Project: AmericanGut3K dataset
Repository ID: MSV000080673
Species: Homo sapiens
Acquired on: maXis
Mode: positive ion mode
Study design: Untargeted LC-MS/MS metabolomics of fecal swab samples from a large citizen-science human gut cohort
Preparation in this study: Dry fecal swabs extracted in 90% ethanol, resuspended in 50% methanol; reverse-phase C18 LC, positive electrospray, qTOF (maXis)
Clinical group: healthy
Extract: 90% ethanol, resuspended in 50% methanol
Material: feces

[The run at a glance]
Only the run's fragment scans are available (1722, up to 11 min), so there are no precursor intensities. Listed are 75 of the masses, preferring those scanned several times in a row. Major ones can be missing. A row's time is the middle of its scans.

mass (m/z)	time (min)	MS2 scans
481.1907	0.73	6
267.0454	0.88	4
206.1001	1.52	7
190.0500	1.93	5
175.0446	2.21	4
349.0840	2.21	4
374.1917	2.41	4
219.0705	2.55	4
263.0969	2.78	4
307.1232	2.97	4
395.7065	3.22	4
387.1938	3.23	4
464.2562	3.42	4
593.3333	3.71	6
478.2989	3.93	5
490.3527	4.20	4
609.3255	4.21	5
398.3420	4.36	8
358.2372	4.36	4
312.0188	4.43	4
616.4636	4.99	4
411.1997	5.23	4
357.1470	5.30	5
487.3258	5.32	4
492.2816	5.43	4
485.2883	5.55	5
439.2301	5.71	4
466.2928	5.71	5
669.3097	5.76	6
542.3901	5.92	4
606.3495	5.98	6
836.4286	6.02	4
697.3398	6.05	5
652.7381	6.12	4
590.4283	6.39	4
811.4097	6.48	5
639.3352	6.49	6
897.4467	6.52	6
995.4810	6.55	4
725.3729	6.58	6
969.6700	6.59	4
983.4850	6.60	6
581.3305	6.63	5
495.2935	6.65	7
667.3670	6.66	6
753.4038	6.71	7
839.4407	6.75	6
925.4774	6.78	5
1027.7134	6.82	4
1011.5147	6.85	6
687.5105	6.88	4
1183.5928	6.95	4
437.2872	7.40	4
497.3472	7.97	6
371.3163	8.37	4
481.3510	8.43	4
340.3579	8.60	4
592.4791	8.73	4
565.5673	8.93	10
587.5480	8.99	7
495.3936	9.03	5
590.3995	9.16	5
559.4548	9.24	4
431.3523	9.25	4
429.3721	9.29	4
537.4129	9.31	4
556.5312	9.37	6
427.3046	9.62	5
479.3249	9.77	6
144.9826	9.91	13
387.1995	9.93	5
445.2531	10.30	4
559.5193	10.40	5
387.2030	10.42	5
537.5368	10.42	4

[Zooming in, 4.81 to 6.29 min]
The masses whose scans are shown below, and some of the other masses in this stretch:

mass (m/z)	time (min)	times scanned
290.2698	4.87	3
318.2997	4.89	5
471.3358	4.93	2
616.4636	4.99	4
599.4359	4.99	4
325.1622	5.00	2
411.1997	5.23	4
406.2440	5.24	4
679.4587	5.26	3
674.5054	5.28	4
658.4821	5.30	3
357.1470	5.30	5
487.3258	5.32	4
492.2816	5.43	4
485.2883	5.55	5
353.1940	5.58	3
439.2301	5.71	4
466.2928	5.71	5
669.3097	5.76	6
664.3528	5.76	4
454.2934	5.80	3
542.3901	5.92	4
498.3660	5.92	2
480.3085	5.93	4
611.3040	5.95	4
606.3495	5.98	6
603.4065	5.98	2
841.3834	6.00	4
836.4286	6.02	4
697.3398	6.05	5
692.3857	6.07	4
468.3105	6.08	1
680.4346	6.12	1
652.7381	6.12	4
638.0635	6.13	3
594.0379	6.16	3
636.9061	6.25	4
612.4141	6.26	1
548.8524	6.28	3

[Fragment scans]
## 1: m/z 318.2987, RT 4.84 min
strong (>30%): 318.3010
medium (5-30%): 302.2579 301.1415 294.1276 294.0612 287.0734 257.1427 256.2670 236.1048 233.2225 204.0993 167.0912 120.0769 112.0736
Tentative composition C18H40NO3+. This scan alone may not settle the call.

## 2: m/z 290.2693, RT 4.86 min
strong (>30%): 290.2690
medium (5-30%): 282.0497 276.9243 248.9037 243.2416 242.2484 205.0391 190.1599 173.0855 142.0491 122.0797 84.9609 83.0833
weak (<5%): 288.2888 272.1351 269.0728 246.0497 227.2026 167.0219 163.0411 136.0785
Tentative composition C16H36NO3+.

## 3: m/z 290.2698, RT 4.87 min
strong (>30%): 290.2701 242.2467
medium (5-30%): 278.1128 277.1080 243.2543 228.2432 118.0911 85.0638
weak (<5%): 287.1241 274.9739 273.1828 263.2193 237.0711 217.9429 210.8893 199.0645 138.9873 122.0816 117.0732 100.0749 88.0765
Composition C16H36NO3+; not identified further. This scan alone may not settle the call.

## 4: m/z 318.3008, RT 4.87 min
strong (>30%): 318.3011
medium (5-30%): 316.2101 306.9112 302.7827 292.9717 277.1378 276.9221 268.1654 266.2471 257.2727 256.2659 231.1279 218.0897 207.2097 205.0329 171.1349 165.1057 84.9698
Tentative composition C18H40NO3+.

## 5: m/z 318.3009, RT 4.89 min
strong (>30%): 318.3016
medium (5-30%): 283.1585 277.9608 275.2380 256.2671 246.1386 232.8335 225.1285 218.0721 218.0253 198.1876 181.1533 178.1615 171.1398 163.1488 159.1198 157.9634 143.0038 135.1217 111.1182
Composition C18H40NO3+; not identified further. This scan alone may not settle the call.

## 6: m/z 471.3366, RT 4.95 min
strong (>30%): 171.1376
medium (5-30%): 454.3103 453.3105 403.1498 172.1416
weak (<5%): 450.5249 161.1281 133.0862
Formula candidates: C24H47N4O3S+, score 0.16.

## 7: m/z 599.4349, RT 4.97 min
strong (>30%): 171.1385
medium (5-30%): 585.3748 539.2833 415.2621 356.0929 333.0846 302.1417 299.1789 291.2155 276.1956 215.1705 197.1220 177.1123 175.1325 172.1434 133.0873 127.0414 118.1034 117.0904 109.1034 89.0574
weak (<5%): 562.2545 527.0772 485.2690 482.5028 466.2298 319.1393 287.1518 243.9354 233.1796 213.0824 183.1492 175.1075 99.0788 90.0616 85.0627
[M+H]+ of C30H62O11; a weak lead is PPG (10), CC(O)COC(C)COC(C)COC(C)COC(C)COC(C)COC(C)COC(C)COC(C)COC(C)CO or something close to it. This scan alone may not settle the call.
Structure candidates for C30H62O11 [M+H]+, most likely first: PPG (10), CC(O)COC(C)COC(C)COC(C)COC(C)COC(C)COC(C)COC(C)COC(C)COC(C)CO (46%); CC(O)COC(C)COC(C)COC(C)COC(C)COCC(C)OCC(C)OCC(C)OCC(C)OCC(C)O (16%); not listed (38%)

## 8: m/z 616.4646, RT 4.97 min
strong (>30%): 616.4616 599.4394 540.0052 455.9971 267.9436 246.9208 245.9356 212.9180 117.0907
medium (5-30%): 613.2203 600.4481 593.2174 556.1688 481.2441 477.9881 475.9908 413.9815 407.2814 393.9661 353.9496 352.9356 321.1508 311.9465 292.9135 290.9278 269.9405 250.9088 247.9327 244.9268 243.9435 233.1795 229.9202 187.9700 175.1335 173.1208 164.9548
Appears at about the same time as scan 7, and together they fit one molecule, C30H62O11, as [M+H]+ there and [M+NH4]+ here. The ion is then C30H66NO11+.

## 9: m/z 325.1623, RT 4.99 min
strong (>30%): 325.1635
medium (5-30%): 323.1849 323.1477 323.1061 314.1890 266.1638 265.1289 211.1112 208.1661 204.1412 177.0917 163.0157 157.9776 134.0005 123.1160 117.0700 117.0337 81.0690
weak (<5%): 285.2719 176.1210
Tentative composition C15H26NaO6+. This scan alone may not settle the call.

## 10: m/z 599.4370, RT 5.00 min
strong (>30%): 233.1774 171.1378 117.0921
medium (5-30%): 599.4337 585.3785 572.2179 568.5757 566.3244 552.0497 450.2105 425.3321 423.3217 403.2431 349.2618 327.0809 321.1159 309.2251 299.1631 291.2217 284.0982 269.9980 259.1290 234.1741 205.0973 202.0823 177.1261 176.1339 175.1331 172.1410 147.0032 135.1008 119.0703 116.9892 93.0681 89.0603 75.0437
Tentative composition C30H63O11+. Class: Organooxygen compounds.
Structure candidates for C30H62O11 [M+H]+, most likely first: PPG (10), CC(O)COC(C)COC(C)COC(C)COC(C)COC(C)COC(C)COC(C)COC(C)COC(C)CO (31%); CC(O)COC(C)COC(C)COC(C)COC(C)COCC(C)OCC(C)OCC(C)OCC(C)OCC(C)O (11%); not listed (58%)

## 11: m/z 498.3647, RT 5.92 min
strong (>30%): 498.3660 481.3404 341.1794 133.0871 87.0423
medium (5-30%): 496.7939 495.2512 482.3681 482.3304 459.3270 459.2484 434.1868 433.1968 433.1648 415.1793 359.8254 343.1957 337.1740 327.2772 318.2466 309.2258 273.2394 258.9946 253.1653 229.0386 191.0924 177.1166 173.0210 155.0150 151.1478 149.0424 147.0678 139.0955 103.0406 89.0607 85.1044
Composition C24H52NO9+; not identified further. This scan alone may not settle the call.

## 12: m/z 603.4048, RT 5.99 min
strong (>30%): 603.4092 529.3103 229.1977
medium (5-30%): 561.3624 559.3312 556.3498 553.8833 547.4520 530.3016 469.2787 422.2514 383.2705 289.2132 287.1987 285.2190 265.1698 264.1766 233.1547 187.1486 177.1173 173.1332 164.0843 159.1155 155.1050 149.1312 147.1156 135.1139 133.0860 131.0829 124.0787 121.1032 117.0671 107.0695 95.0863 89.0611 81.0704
Fragments with one fitting formula: 173.1332 C13H17+, 107.0695 C4H11O3+, 95.0863 C7H11+, 81.0704 C6H9+.

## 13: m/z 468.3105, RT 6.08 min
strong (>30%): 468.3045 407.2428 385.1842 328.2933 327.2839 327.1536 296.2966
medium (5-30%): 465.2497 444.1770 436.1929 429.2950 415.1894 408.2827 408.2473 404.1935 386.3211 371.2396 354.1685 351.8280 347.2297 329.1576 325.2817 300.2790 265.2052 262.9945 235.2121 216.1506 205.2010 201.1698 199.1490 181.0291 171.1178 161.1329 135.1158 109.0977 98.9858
Composition C22H47NO7P+; not identified further. This scan alone may not settle the call.

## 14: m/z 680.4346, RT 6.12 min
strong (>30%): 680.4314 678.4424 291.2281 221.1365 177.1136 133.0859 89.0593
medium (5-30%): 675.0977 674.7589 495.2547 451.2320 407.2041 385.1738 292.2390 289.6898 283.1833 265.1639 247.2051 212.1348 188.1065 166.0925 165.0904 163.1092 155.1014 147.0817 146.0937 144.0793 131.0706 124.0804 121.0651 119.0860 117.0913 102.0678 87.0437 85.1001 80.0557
Fragments with one fitting formula: 121.0651 C8H9O+, 119.0860 C9H11+, 89.0593 C4H9O2+, 87.0437 C4H7O2+, 85.1001 C6H13+.

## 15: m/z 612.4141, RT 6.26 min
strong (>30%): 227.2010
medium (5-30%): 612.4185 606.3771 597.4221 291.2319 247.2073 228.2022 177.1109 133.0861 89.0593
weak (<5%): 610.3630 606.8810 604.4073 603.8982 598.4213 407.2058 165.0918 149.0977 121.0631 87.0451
Fragments with one fitting formula: 89.0593 C4H9O2+.

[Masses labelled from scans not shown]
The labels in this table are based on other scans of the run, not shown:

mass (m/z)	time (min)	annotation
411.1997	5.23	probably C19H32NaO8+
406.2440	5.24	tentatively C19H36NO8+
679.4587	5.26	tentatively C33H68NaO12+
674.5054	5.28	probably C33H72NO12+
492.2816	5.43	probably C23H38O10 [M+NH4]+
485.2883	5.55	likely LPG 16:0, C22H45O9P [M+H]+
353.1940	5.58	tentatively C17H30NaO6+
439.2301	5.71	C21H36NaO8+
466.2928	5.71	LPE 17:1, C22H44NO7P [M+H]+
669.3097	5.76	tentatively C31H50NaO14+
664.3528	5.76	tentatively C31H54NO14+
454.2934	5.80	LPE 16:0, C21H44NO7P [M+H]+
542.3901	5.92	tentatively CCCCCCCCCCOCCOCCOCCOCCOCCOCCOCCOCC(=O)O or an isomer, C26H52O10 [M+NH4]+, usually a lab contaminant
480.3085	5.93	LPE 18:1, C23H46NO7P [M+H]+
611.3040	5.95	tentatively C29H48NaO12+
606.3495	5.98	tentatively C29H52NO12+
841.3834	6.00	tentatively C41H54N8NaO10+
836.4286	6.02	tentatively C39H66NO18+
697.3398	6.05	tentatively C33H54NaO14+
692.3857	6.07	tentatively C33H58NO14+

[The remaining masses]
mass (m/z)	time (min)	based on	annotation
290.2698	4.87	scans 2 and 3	tentatively C16H36NO3+
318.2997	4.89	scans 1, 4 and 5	tentatively C18H40NO3+
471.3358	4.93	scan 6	unknown
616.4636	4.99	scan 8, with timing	probably [M+NH4]+ of the molecule that gives 599.4359 (tentatively PPG (10) or an isomer), usually a lab contaminant
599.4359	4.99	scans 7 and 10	tentatively PPG (10) or an isomer, C30H62O11 [M+H]+, usually a lab contaminant
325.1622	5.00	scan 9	tentatively C15H26NaO6+
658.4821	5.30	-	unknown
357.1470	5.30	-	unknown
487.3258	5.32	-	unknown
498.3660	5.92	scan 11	probably C24H52NO9+
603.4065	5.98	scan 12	unknown
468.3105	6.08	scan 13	probably C22H47NO7P+
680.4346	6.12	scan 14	unknown
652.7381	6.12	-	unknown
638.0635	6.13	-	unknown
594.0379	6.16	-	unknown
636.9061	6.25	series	likely an ethoxylated polymer, one of a series with steps of C2H4O
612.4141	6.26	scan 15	unknown
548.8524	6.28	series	likely an ethoxylated polymer, one of a series with steps of C2H4O

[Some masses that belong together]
- At 4.99 min, 2 masses probably come from one molecule, tentatively PPG (10) or an isomer (C30H62O11), usually a lab contaminant: 599.4359 [M+H]+ and 616.4636 [M+NH4]+.